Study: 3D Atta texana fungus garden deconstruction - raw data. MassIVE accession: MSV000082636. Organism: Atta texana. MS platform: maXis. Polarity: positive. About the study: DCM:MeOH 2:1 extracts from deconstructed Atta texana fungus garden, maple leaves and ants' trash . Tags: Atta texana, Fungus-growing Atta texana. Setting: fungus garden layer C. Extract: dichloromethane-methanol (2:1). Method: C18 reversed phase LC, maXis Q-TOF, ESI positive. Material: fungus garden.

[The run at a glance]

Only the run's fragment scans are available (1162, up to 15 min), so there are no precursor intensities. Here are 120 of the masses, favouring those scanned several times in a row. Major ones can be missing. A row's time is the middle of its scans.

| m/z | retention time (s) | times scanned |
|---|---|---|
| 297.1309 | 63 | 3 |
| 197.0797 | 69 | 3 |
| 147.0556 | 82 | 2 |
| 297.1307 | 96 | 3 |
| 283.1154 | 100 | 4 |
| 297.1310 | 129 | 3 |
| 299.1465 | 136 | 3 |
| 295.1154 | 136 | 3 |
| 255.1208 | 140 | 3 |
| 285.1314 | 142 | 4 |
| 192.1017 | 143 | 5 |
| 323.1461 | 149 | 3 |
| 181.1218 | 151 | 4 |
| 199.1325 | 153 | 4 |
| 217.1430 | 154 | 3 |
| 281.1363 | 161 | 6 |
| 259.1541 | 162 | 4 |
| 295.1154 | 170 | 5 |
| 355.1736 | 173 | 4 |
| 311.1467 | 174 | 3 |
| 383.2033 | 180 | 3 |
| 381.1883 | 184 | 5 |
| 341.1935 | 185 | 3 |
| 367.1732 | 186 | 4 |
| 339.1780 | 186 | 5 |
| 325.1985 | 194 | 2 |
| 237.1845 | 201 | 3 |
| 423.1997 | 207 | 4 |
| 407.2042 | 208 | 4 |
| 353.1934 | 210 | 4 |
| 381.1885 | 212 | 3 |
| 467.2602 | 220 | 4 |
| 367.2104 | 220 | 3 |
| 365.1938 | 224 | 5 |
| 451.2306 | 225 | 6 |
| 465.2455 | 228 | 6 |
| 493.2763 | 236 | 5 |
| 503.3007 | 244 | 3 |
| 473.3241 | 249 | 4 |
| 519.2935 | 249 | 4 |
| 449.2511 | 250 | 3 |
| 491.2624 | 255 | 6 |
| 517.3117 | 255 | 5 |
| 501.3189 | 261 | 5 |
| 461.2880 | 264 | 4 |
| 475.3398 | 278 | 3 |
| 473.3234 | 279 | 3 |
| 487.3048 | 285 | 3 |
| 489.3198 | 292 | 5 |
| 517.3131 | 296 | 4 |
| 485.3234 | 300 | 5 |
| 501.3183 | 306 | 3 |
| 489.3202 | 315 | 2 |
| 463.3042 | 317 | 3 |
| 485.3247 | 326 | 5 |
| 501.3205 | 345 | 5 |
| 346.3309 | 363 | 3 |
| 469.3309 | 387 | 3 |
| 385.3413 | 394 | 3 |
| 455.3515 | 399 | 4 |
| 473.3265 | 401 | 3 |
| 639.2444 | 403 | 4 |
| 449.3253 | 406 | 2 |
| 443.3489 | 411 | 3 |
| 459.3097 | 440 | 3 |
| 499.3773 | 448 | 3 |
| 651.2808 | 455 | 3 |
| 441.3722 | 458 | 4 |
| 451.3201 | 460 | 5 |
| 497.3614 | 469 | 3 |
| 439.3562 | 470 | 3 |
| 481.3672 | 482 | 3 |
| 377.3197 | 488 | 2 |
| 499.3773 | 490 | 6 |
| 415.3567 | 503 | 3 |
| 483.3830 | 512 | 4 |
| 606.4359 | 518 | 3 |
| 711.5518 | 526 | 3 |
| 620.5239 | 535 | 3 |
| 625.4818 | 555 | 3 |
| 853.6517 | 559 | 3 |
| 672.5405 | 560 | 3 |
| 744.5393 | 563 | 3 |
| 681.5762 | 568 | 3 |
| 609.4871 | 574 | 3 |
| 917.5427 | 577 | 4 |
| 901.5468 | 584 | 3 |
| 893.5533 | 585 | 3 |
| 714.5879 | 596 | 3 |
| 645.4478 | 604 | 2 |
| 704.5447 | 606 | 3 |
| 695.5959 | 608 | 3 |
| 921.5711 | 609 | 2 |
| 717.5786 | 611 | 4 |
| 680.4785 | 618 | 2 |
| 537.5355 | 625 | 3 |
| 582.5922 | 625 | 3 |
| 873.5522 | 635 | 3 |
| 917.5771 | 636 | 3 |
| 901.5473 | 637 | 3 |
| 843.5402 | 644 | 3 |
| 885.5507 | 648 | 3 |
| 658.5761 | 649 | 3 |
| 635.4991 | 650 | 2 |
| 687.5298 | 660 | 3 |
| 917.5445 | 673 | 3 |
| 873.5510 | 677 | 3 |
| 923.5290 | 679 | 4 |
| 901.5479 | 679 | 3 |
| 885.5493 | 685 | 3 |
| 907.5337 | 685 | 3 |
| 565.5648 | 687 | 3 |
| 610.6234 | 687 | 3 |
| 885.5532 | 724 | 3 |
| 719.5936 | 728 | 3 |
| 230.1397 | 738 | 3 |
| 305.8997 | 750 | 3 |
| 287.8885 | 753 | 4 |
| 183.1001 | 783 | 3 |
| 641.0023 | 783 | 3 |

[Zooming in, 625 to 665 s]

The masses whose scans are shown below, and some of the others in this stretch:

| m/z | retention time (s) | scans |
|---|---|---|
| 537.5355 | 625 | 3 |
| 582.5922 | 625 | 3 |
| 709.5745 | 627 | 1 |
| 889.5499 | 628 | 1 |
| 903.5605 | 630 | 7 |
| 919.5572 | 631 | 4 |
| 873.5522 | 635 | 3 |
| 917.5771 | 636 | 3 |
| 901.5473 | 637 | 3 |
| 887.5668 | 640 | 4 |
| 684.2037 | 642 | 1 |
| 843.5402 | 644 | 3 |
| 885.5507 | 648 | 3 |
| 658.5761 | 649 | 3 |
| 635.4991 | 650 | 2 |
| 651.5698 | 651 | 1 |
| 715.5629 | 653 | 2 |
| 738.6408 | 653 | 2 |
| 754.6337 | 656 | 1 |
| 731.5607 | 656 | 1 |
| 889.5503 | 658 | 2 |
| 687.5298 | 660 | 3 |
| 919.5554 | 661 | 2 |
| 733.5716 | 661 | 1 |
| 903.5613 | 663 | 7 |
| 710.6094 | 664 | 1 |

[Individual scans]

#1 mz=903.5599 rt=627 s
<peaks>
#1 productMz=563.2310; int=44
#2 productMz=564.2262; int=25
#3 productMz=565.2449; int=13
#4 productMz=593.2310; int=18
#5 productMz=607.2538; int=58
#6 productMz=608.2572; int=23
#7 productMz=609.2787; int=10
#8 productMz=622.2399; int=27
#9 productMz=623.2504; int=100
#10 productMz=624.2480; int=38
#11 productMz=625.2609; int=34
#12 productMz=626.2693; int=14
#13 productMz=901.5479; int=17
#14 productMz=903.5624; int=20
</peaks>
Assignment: Likely formula C55H74N4O7 ([M+H]+, ion C55H75N4O7+).
Annotated peaks:
- 563.2310: C33H31N4O5+
- 564.2262: C34H32N2O6+•
- 565.2449: C33H33N4O5+
- 607.2538: C35H35N4O6+
- 622.2399: C35H34N4O7+•
- 623.2504: C35H35N4O7+
- 903.5624: C55H75N4O7+ precursor
Possible structures for C55H74N4O7 [M+H]+ (probability):
- CCC1=C(C)C2=NC1=CC1=C(C)C3=C(O)C(O)(C(=O)OC)C(=C4NC(=CC5=NC(=C2)C(C(C)=O)=C5C)C(C)C4CCC(=O)OCC=C(C)CCCC(C)CCCC(C)CCCC(C)C)C3=N1, p=0.07
- C=Cc1c(C)c2cc3nc(c4c5nc(cc6[nH]c(cc1[nH]2)c(C)c6CC)C(C)=C5C(=O)OC4(O)C(=O)OC)C(CCC(=O)OCC=C(C)CCCC(C)CCCC(C)CCCC(C)C)C3C, p=0.06
- other, p=0.87

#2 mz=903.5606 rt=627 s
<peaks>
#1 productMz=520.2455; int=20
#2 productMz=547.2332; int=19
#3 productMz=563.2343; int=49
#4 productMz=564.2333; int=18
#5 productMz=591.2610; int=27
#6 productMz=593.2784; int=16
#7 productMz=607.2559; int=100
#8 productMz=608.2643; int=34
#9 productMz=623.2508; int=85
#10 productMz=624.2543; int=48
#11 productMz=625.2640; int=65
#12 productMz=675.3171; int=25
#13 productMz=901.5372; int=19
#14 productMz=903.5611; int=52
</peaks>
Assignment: Likely formula C55H74N4O7 ([M+H]+, ion C55H75N4O7+). Likely class: Tetrapyrroles and derivatives.
Annotated peaks:
- 547.2332: C33H31N4O4+
- 564.2333: C33H32N4O5+•
- 591.2610: C35H35N4O5+
- 593.2784: C35H37N4O5+
- 607.2559: C35H35N4O6+
- 608.2643: C37H38NO7+
- 623.2508: C35H35N4O7+
- 624.2543: C35H36N4O7+•
- 625.2640: C35H37N4O7+
- 675.3171: C40H43N4O6+
- 903.5611: C55H75N4O7+ precursor
Possible structures for C55H74N4O7 [M+H]+ (probability):
- CCC1=C(C)C2=NC1=CC1=C(C)C3=C(O)C(O)(C(=O)OC)C(=C4NC(=CC5=NC(=C2)C(C(C)=O)=C5C)C(C)C4CCC(=O)OCC=C(C)CCCC(C)CCCC(C)CCCC(C)C)C3=N1, p=0.07
- C=Cc1c(C)c2cc3nc(c4c5nc(cc6[nH]c(cc1[nH]2)c(C)c6CC)C(C)=C5C(=O)OC4(O)C(=O)OC)C(CCC(=O)OCC=C(C)CCCC(C)CCCC(C)CCCC(C)C)C3C, p=0.06
- other, p=0.87

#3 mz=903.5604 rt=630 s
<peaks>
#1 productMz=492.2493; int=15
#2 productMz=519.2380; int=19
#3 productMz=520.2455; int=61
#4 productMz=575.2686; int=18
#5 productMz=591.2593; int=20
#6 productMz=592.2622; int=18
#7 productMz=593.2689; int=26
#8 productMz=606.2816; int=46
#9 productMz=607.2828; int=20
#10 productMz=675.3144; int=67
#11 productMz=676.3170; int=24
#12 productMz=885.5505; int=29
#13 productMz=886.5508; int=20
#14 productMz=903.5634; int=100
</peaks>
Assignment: Likely formula C55H74N4O7 ([M+H]+, ion C55H75N4O7+).
Annotated peaks:
- 492.2493: C28H34N3O5+
- 575.2686: C37H37NO5+•
- 591.2593: C35H35N4O5+
- 606.2816: C38H40NO6+
- 675.3144: C40H43N4O6+
- 885.5505: C55H73N4O6+
- 903.5634: C55H75N4O7+ precursor

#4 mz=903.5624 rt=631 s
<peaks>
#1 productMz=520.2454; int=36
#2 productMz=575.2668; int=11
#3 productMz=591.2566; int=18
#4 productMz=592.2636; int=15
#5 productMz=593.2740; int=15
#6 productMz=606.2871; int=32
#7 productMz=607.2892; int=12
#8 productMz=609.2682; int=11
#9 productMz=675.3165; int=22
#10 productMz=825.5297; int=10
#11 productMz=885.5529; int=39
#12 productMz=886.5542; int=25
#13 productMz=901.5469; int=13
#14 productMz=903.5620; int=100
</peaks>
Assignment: Likely formula C55H74N4O7 ([M+H]+, ion C55H75N4O7+).
Annotated peaks:
- 575.2668: C35H35N4O4+
- 591.2566: C35H35N4O5+
- 593.2740: C35H37N4O5+
- 606.2871: C38H40NO6+
- 609.2682: C35H37N4O6+
- 675.3165: C40H43N4O6+
- 825.5297: C53H69N4O4+
- 885.5529: C55H73N4O6+
- 903.5620: C55H75N4O7+ precursor

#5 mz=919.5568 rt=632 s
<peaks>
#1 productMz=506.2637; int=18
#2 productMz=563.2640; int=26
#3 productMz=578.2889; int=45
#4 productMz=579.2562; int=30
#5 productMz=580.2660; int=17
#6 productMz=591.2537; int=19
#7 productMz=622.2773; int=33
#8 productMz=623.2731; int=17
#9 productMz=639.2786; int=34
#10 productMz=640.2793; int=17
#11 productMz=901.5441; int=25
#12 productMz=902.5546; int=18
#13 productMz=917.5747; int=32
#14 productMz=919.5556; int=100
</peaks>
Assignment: Best ion formula, uncertain: C55H75N4O8+. This ion alone may not settle the call.
Annotated peaks:
- 506.2637: C29H36N3O5+
- 578.2889: C37H40NO5+
- 579.2562: C31H37N3O8+•
- 622.2773: C38H40NO7+
- 623.2731: C37H39N2O7+
- 639.2786: C36H39N4O7+
- 901.5441: C55H73N4O7+
- 902.5546: C55H74N4O7+•
- 919.5556: C55H75N4O8+ precursor

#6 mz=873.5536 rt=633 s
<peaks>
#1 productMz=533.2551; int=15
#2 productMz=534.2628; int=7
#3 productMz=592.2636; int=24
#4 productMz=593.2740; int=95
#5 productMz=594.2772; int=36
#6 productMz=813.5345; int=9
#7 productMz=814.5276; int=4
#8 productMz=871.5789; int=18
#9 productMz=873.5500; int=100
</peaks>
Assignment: Likely siloxane background ion. A better scan would help confirm this.

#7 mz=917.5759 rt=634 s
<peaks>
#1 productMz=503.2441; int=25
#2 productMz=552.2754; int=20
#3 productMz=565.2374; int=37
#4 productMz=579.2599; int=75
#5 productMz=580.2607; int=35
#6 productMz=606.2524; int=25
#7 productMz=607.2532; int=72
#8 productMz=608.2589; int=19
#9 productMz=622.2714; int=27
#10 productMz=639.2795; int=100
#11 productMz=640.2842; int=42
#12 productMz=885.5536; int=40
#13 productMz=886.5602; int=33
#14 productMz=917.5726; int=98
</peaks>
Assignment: Best ion formula, uncertain: C56H77N4O7+.
Annotated peaks:
- 552.2754: C35H38NO5+
- 579.2599: C34H35N4O5+
- 607.2532: C35H35N4O6+
- 639.2795: C36H39N4O7+
- 885.5536: C55H73N4O6+
- 886.5602: C55H74N4O6+•
- 917.5726: C56H77N4O7+ precursor
Possible structures for C56H76N4O7 [M+H]+ (probability):
- C=Cc1c(C)c2cc3nc(c4c5nc(cc6[nH]c(cc1[nH]2)c(C)c6CC)C(C)=C5C(=O)OC4(OC)C(=O)OC)C(CCC(=O)OCC=C(C)CCCC(C)CCCC(C)CCCC(C)C)C3C, p=0.14
- C=Cc1c2[nH]c(c1C)C=C1N=C(C(=C(O)C(=O)OC)C3=NC(=CC4=NC(=C2)C(C)=C4CC)C(C)=C3C(=O)OC)C(CCC(=O)OCC=C(C)CCCC(C)CCCC(C)CCCC(C)C)C1C, p=0.05
- other, p=0.81

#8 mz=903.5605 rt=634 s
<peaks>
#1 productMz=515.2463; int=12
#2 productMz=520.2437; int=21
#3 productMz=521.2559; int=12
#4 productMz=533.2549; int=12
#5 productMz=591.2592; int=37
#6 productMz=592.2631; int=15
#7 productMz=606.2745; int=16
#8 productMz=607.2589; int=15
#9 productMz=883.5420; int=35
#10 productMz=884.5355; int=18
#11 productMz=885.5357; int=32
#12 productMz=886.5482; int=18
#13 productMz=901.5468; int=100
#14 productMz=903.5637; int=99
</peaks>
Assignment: Best ion formula, uncertain: C55H75N4O7+. A better scan would help confirm this.

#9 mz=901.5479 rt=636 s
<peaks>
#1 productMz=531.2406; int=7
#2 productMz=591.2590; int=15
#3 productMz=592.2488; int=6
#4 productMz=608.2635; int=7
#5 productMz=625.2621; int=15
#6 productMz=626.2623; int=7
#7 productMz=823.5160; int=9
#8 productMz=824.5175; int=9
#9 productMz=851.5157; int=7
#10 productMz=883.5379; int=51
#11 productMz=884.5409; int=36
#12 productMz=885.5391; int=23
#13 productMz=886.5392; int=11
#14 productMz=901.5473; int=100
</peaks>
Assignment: Best ion formula, uncertain: C55H73N4O7+. A better scan would help confirm this.
Annotated peaks:
- 531.2406: C33H31N4O3+
- 591.2590: C35H35N4O5+
- 608.2635: C37H38NO7+
- 625.2621: C35H37N4O7+
- 823.5160: C53H67N4O4+
- 824.5175: C50H70N3O7+
- 883.5379: C55H71N4O6+
- 884.5409: C55H72N4O6+•
- 901.5473: C55H73N4O7+ precursor

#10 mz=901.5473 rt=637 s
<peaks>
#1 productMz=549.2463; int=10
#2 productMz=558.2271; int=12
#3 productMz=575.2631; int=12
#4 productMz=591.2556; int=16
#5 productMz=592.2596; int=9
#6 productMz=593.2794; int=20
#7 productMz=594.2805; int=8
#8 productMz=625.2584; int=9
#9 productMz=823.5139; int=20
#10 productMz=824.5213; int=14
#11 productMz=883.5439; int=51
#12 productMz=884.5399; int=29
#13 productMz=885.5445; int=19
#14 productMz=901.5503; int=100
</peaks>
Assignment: Best ion formula, uncertain: C55H73N4O7+. A better scan would help confirm this.
Annotated peaks:
- 558.2271: C36H32NO5+
- 575.2631: C35H35N4O4+
- 593.2794: C37H39NO6+•
- 823.5139: C53H67N4O4+
- 884.5399: C55H72N4O6+•
- 901.5503: C55H73N4O7+ precursor

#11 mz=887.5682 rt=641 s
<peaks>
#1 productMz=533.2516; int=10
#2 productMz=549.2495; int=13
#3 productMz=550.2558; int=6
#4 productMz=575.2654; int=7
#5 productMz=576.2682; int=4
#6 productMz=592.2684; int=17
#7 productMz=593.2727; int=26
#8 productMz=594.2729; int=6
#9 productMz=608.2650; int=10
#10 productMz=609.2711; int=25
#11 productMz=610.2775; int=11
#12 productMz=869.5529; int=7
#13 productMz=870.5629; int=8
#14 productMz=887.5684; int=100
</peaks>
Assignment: Likely formula C55H74N4O6 ([M+H]+, ion C55H75N4O6+). A better scan would help confirm this.
Annotated peaks:
- 549.2495: C33H33N4O4+
- 575.2654: C35H35N4O4+
- 592.2684: C37H38NO6+
- 593.2727: C35H37N4O5+
- 594.2729: C36H38N2O6+•
- 608.2650: C35H36N4O6+•
- 609.2711: C35H37N4O6+
- 610.2775: C35H38N4O6+•
- 869.5529: C55H73N4O5+
- 870.5629: C55H74N4O5+•
- 887.5684: C55H75N4O6+ precursor
Possible structures for C55H74N4O6 [M+H]+ (probability):
- Bacteriochlorophyll B, CC=C1c2cc3[nH]c4c(c3C)C(=O)C(C(=O)OC)c4c3nc(cc4[nH]c(cc(n2)C1C)c(C(C)=O)c4C)C(C)C3CCC(=O)OCC=C(C)CCCC(C)CCCC(C)CCCC(C)C, p=0.12
- C=Cc1c(=CO)c2cc3nc(c4c5nc(cc6[nH]c(cc1[nH]2)c(C)c6CC)=C(C)C5=C(O)C4C(=O)OC)C(CCC(=O)OCC=C(C)CCCC(C)CCCC(C)CCCC(C)C)C3C, p=0.03
- C=Cc1c2[nH]c(c1C)C=C1NC(=C3c4[nH]c(c(C)c4C(=O)C3C(=O)OC)C=c3[nH]c(c(C=O)c3CC)=C2)C(CCC(=O)OCC=C(C)CCCC(C)CCCC(C)CCCC(C)C)C1C, p=0.03
- other, p=0.82

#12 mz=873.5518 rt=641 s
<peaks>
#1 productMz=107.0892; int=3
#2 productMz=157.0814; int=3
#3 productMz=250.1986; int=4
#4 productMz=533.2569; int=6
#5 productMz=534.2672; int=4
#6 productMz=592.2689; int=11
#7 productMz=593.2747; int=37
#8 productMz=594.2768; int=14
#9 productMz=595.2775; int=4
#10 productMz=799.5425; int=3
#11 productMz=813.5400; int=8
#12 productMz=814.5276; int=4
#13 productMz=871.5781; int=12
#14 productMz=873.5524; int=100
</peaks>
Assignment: Likely siloxane background ion. A better scan would help confirm this.

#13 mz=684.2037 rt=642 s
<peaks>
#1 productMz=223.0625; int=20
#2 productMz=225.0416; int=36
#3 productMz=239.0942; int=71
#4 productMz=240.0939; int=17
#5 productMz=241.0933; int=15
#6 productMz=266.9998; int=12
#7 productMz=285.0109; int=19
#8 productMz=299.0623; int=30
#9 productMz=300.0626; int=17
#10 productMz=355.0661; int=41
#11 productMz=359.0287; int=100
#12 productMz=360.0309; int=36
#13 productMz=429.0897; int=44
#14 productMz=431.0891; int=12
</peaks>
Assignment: Likely siloxane background ion.

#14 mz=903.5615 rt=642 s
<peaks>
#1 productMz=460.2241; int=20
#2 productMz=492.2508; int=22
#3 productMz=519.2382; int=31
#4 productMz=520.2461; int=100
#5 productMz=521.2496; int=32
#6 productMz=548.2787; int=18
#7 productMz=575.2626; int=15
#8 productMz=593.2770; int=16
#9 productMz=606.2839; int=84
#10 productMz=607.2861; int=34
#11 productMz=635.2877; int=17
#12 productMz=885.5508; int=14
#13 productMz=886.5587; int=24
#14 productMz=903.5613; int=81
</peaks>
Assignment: Likely formula C55H74N4O7 ([M+H]+, ion C55H75N4O7+). A better scan would help confirm this.
Annotated peaks:
- 548.2787: C36H38NO4+
- 593.2770: C35H37N4O5+
- 606.2839: C38H40NO6+
- 635.2877: C37H39N4O6+
- 885.5508: C55H73N4O6+
- 886.5587: C55H74N4O6+•
- 903.5613: C55H75N4O7+ precursor

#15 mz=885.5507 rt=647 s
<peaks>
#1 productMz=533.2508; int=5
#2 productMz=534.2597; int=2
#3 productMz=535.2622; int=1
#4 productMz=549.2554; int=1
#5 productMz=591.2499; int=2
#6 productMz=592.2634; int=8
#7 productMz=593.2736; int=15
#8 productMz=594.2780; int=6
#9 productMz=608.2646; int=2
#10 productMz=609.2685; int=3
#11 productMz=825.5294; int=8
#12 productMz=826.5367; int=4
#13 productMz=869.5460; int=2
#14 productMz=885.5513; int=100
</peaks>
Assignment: Best ion formula, uncertain: C55H73N4O6+. A better scan would help confirm this.
Annotated peaks:
- 533.2508: C30H35N3O6+•
- 534.2597: C30H36N3O6+
- 535.2622: C39H35O2+
- 591.2499: C36H35N2O6+
- 593.2736: C35H37N4O5+
- 608.2646: C35H36N4O6+•
- 609.2685: C35H37N4O6+
- 825.5294: C53H69N4O4+
- 885.5513: C55H73N4O6+ precursor
Possible structures for C55H72N4O6 [M+H]+ (probability):
- CC=C1c2cc3[nH]c4c(c5nc(cc6[nH]c(cc(n2)C1C)c(C(C)=O)c6C)C(C)C5CCC(=O)OCC=C(C)CCCC(C)CCCC(C)CCC=C(C)C)C(C(=O)OC)=C(O)c4c3C, p=0.10
- CC=C1c2cc3[nH]c4c(c3C)C(=O)C(C(=O)OC)=c4c3nc(cc4[nH]c(cc(n2)C1C)c(=C(C)O)c4C)C(C)C3CCC(=O)OCC=C(C)CCCC(C)CCCC(C)CCC=C(C)C, p=0.10
- CCC1c2cc3[nH]c4c(c3C)C(=O)C(C(=O)OC)=c4c3nc(cc4[nH]c(cc(n2)C1C)c(=C(C)O)c4C)C(C)C3CCC(=O)OCC=C(C)CCCC(C)CCC=C(C)CCC=C(C)C, p=0.07
- Pheophytin-b, C=Cc1c(C)c2cc3nc(c4c5[nH]c(cc6nc(cc1[nH]2)C(C=O)=C6CC)c(C)c5C(=O)C4C(=O)OC)C(CCC(=O)OCC=C(C)CCCC(C)CCCC(C)CCCC(C)C)C3C, p=0.04
- other, p=0.69

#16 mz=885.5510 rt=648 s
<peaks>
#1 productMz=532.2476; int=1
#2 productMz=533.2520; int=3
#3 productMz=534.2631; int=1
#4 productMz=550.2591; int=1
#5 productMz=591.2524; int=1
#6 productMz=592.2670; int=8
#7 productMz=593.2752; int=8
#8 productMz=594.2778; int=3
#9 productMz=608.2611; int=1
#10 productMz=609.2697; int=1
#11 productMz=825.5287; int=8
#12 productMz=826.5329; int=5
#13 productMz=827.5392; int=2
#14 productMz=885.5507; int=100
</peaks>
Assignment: Best ion formula, uncertain: C55H73N4O6+. A better scan would help confirm this.
Annotated peaks:
- 532.2476: C35H34NO4+
- 534.2631: C35H36NO4+
- 550.2591: C35H36NO5+
- 592.2670: C37H38NO6+
- 593.2752: C35H37N4O5+
- 609.2697: C35H37N4O6+
- 825.5287: C53H69N4O4+
- 885.5507: C55H73N4O6+ precursor
Possible structures for C55H72N4O6 [M+H]+ (probability):
- CC=C1c2cc3[nH]c4c(c5nc(cc6[nH]c(cc(n2)C1C)c(C(C)=O)c6C)C(C)C5CCC(=O)OCC=C(C)CCCC(C)CCCC(C)CCC=C(C)C)C(C(=O)OC)=C(O)c4c3C, p=0.10
- CC=C1c2cc3[nH]c4c(c3C)C(=O)C(C(=O)OC)=c4c3nc(cc4[nH]c(cc(n2)C1C)c(=C(C)O)c4C)C(C)C3CCC(=O)OCC=C(C)CCCC(C)CCCC(C)CCC=C(C)C, p=0.10
- CCC1c2cc3[nH]c4c(c3C)C(=O)C(C(=O)OC)=c4c3nc(cc4[nH]c(cc(n2)C1C)c(=C(C)O)c4C)C(C)C3CCC(=O)OCC=C(C)CCCC(C)CCC=C(C)CCC=C(C)C, p=0.07
- Pheophytin-b, C=Cc1c(C)c2cc3nc(c4c5[nH]c(cc6nc(cc1[nH]2)C(C=O)=C6CC)c(C)c5C(=O)C4C(=O)OC)C(CCC(=O)OCC=C(C)CCCC(C)CCCC(C)CCCC(C)C)C3C, p=0.04
- other, p=0.69

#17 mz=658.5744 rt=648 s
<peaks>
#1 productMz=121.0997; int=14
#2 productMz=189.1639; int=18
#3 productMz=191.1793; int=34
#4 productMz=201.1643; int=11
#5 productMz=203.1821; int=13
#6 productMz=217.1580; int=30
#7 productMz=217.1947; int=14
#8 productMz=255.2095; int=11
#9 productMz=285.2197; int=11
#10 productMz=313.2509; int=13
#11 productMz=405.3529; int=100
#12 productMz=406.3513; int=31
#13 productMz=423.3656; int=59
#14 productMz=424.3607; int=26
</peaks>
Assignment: Best ion formula, uncertain: C42H76NO4+. A better scan would help confirm this. Much of the strong signal is not assigned to this ion.

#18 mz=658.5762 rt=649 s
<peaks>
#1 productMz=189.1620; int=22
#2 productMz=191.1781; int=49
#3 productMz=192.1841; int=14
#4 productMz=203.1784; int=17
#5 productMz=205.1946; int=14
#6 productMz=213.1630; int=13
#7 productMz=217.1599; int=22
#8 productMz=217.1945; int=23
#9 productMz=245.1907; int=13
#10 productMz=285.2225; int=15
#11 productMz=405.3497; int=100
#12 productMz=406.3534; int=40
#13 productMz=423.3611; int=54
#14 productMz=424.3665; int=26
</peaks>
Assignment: Ion formula C42H76NO4+; adduct and structure open.

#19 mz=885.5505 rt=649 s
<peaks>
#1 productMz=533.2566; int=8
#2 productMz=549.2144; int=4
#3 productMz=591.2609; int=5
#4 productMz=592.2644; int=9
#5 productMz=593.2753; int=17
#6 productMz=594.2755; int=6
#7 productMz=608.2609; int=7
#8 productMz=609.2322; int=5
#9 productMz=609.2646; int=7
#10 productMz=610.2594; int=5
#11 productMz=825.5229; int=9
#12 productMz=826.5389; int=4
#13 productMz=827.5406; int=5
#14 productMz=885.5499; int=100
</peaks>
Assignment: Best ion formula, uncertain: C55H73N4O6+. Likely class: Tetrapyrroles and derivatives.
Annotated peaks:
- 533.2566: C33H33N4O3+
- 549.2144: C32H29N4O5+
- 591.2609: C35H35N4O5+
- 592.2644: C35H36N4O5+•
- 593.2753: C35H37N4O5+
- 594.2755: C41H38O4+•
- 608.2609: C35H36N4O6+•
- 825.5229: C54H69N2O5+
- 885.5499: C55H73N4O6+ precursor
Possible structures for C55H72N4O6 [M+H]+ (probability):
- CCC1c2cc3[nH]c4c(c3C)C(=O)C(C(=O)OC)=c4c3nc(cc4[nH]c(cc(n2)C1C)c(=C(C)O)c4C)C(C)C3CCC(=O)OCC=C(C)CCCC(C)CCC=C(C)CCC=C(C)C, p=0.15
- CC=C1c2cc3[nH]c4c(c3C)C(=O)C(C(=O)OC)=c4c3nc(cc4[nH]c(cc(n2)C1C)c(=C(C)O)c4C)C(C)C3CCC(=O)OCC=C(C)CCCC(C)CCCC(C)CCC=C(C)C, p=0.11
- CC=C1c2cc3[nH]c4c(c5nc(cc6[nH]c(cc(n2)C1C)c(C(C)=O)c6C)C(C)C5CCC(=O)OCC=C(C)CCCC(C)CCCC(C)CCC=C(C)C)C(C(=O)OC)=C(O)c4c3C, p=0.06
- CCC1c2cc3[nH]c4c(c5nc(cc6[nH]c(cc(n2)C1C)c(C(C)=O)c6C)C(C)C5CCC(=O)OCC=C(C)CCCC(C)CCC=C(C)CCC=C(C)C)C(C(=O)OC)=C(O)c4c3C, p=0.04
- other, p=0.64

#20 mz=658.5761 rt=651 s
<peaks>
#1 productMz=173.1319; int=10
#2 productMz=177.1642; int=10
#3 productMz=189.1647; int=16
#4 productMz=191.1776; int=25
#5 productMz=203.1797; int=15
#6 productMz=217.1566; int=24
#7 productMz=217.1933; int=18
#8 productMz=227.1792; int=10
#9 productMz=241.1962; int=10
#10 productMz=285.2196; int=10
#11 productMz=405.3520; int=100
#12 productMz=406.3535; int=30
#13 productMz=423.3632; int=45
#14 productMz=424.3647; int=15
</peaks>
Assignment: Best ion formula, uncertain: C42H76NO4+. A better scan would help confirm this. Much of the strong signal is not assigned to this ion.

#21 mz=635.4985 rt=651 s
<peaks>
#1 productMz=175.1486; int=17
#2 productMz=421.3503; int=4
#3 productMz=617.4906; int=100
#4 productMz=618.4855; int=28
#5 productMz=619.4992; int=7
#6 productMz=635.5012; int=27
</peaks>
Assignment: Neutral losses: H2O to 617.4906. Candidate ion formulas, none certain: C37H67N2O6+, score 0.79; C34H71N2O6S+, score 0.20. Top candidate: [M+H]+ of C37H66N2O6. Under C37H67N2O6+: fragments: 617.4906 C37H65N2O5+, 421.3503 C23H49O6+, 175.1486 C13H19+.

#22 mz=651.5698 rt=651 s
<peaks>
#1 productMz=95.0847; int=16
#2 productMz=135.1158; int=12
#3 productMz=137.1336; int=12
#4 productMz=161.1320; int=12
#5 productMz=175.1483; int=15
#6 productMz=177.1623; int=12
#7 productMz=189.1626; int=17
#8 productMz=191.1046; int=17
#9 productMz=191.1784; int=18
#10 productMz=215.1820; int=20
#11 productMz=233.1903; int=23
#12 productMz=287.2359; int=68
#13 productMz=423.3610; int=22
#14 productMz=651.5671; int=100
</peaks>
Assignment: Best ion formula, uncertain: C44H75O3+.
Annotated peaks:
- 95.0847: C7H11+
- 135.1158: C10H15+
- 161.1320: C12H17+
- 175.1483: C13H19+
- 189.1626: C14H21+
- 191.1784: C14H23+
- 233.1903: C16H25O+
- 287.2359: C20H31O+
- 423.3610: C30H47O+
- 651.5671: C44H75O3+ precursor

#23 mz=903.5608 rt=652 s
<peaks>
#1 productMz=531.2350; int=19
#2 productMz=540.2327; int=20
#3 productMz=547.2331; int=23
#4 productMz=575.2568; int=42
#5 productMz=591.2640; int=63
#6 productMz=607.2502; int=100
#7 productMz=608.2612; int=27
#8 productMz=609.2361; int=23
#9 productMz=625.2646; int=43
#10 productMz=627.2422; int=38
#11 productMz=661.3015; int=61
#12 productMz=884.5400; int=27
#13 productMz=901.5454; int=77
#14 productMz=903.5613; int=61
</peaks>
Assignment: Best ion formula, uncertain: C55H75N4O7+.
Annotated peaks:
- 531.2350: C32H35O7+
- 547.2331: C33H31N4O4+
- 591.2640: C37H37NO6+•
- 608.2612: C37H38NO7+
- 609.2361: C34H33N4O7+
- 625.2646: C35H37N4O7+
- 661.3015: C39H41N4O6+
- 884.5400: C55H72N4O6+•
- 903.5613: C55H75N4O7+ precursor

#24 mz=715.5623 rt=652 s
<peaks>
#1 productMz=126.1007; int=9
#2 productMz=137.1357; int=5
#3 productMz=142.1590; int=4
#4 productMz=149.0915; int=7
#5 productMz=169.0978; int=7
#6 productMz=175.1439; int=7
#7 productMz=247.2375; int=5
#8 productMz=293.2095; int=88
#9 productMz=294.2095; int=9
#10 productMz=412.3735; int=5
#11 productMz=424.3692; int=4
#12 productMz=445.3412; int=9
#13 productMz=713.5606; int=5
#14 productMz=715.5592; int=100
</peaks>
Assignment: Best ion formula, uncertain: C46H76NaO4+. A better scan would help confirm this.

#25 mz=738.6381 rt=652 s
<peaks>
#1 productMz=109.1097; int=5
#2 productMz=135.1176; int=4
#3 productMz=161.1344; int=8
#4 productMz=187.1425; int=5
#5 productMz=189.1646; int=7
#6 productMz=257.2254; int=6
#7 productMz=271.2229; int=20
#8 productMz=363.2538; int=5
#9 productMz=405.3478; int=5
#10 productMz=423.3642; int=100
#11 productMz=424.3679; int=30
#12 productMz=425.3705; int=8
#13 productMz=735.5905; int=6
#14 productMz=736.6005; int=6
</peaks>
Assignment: Best ion formula, uncertain: C48H84NO4+. This ion alone may not settle the call.

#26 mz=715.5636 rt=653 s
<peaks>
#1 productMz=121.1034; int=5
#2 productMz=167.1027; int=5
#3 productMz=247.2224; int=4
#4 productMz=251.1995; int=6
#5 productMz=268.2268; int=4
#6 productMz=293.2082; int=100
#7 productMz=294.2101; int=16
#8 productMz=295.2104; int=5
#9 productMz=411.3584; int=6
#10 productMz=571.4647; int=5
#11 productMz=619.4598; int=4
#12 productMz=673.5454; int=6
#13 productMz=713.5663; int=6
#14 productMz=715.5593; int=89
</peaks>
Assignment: Best ion formula, uncertain: C46H76NaO4+. A better scan would help confirm this.
Annotated peaks:
- 251.1995: C16H27O2+
- 293.2082: C16H30NaO3+
- 411.3584: C27H48NaO+
- 715.5593: C46H76NaO4+ precursor

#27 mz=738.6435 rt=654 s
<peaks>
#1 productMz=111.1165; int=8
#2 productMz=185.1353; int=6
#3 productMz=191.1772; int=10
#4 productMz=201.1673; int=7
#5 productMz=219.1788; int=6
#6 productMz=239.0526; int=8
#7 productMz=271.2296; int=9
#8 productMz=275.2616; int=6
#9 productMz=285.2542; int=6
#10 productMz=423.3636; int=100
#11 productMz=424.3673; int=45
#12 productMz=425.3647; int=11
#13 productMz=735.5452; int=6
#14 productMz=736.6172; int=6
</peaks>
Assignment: Fragments with one fitting formula: 111.1165 C8H15+.

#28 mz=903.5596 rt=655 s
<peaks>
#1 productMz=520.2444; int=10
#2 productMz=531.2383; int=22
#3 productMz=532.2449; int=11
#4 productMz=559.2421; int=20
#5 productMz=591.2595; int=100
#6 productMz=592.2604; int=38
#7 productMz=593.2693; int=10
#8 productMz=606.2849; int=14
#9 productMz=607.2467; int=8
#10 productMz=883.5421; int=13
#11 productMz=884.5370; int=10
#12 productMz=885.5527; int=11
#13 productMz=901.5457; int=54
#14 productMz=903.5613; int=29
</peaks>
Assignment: Likely formula C55H74N4O7 ([M+H]+, ion C55H75N4O7+). A better scan would help confirm this.
Annotated peaks:
- 520.2444: C29H34N3O6+
- 532.2449: C30H34N3O6+
- 559.2421: C32H35N2O7+
- 591.2595: C35H35N4O5+
- 606.2849: C38H40NO6+
- 885.5527: C55H73N4O6+
- 903.5613: C55H75N4O7+ precursor

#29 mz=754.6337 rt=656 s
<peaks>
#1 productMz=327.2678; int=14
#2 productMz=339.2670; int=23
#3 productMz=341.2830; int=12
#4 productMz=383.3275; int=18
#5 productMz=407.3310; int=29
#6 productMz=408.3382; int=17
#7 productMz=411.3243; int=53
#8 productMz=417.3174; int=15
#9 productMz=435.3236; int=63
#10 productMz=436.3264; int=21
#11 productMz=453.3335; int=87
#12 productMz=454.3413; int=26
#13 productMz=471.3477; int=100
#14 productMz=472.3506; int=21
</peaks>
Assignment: Likely formula C48H80O5 ([M+NH4]+, ion C48H84NO5+).

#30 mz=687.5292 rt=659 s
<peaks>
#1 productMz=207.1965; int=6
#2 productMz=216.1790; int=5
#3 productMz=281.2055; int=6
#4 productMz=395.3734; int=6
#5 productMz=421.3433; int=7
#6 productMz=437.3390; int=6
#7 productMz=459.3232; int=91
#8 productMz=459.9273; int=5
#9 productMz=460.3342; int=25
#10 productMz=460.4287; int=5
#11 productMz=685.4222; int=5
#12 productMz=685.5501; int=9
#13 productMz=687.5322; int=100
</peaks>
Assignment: Best ion formula, uncertain: C44H72NaO4+. This ion alone may not settle the call.
Annotated peaks:
- 421.3433: C28H46NaO+
- 459.3232: C30H44NaO2+
- 687.5322: C44H72NaO4+ precursor

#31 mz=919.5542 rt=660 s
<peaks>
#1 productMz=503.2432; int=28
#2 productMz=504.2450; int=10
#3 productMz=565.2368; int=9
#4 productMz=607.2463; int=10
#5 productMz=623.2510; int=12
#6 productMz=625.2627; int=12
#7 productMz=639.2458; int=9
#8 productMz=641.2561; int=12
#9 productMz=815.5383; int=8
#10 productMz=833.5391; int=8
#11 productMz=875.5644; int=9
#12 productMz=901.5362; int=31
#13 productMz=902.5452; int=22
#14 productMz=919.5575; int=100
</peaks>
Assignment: Best ion formula, uncertain: C55H75N4O8+. A better scan would help confirm this.
Annotated peaks:
- 607.2463: C36H35N2O7+
- 623.2510: C35H35N4O7+
- 625.2627: C35H37N4O7+
- 639.2458: C35H35N4O8+
- 815.5383: C53H71N2O5+
- 875.5644: C54H75N4O6+
- 919.5575: C55H75N4O8+ precursor
Possible structures for C55H74N4O8 [M+H]+ (probability):
- C=CC1=C(C)C2=NC1=CC1=NC(=C(CC)C1=CO)C=C1N=C(C(C(=O)O)=C1C)C(C(O)(O)C(C)=O)=C1NC(=C2)C(C)C1CCC(=O)OCC=C(C)CCCC(C)CCCC(C)CCCC(C)C, p=0.22
- CCc1c(C=O)c2cc3[nH]c(cc4nc(c5c6nc(cc1[nH]2)C(C)=C6C(=O)C5C(=O)OC)C(CCC(=O)OCC=C(C)CCCC(C)CCCC(C)CCCC(C)C)C4C)c(C)c3C(O)CO (in silico), p=0.03
- other, p=0.75

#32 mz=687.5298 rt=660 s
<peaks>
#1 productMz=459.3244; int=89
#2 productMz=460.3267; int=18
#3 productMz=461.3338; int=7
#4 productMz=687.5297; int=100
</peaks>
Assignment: Best ion formula, uncertain: C44H72NaO4+. This ion alone may not settle the call.
Annotated peaks:
- 459.3244: C30H44NaO2+
- 687.5297: C44H72NaO4+ precursor

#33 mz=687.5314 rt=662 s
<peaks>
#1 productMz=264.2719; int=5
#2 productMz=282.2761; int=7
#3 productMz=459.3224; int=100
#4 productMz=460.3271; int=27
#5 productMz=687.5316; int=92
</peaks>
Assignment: Likely formula C44H72O4 ([M+Na]+, ion C44H72NaO4+). This ion alone may not settle the call.
Annotated peaks:
- 459.3224: C30H44NaO2+
- 687.5316: C44H72NaO4+ precursor

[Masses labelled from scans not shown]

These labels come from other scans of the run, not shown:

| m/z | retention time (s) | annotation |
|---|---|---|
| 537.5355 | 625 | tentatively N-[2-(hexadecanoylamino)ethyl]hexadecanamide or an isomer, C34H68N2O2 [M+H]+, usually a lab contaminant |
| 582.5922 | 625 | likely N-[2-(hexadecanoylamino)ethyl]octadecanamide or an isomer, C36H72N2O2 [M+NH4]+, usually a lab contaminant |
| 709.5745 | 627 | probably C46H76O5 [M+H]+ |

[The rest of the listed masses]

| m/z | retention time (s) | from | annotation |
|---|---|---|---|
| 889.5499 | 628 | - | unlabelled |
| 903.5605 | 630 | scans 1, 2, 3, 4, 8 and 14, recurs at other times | probably C55H74N4O7 [M+H]+ (perhaps background, or a peak's tail) |
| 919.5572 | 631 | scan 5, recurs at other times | tentatively C55H75N4O8+ (perhaps background, or a peak's tail) |
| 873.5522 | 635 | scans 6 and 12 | probably a siloxane background ion |
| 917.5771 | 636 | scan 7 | tentatively C56H77N4O7+ |
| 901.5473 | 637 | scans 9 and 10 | tentatively C55H73N4O7+ |
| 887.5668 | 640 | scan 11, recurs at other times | probably C55H74N4O6 [M+H]+ (perhaps background, or a peak's tail) |
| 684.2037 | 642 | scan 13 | probably a siloxane background ion |
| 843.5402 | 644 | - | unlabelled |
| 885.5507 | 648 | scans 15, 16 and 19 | tentatively C55H73N4O6+ |
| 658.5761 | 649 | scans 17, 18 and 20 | tentatively C42H76NO4+ (the spectrum may be mixed) |
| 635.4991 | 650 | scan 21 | unlabelled |
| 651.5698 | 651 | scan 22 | tentatively C44H75O3+ |
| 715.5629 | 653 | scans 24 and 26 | tentatively C46H76NaO4+ |
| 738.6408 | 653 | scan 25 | tentatively C48H84NO4+ |
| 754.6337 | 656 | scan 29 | probably C48H80O5 [M+NH4]+ |
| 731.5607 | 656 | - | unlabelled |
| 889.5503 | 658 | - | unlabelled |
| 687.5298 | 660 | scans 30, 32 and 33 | probably C44H72O4 [M+Na]+ |
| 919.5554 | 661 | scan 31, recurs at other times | tentatively C55H75N4O8+ (perhaps background, or a peak's tail) |
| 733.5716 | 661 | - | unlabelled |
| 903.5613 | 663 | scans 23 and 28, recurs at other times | probably C55H74N4O7 [M+H]+ (perhaps background, or a peak's tail) |
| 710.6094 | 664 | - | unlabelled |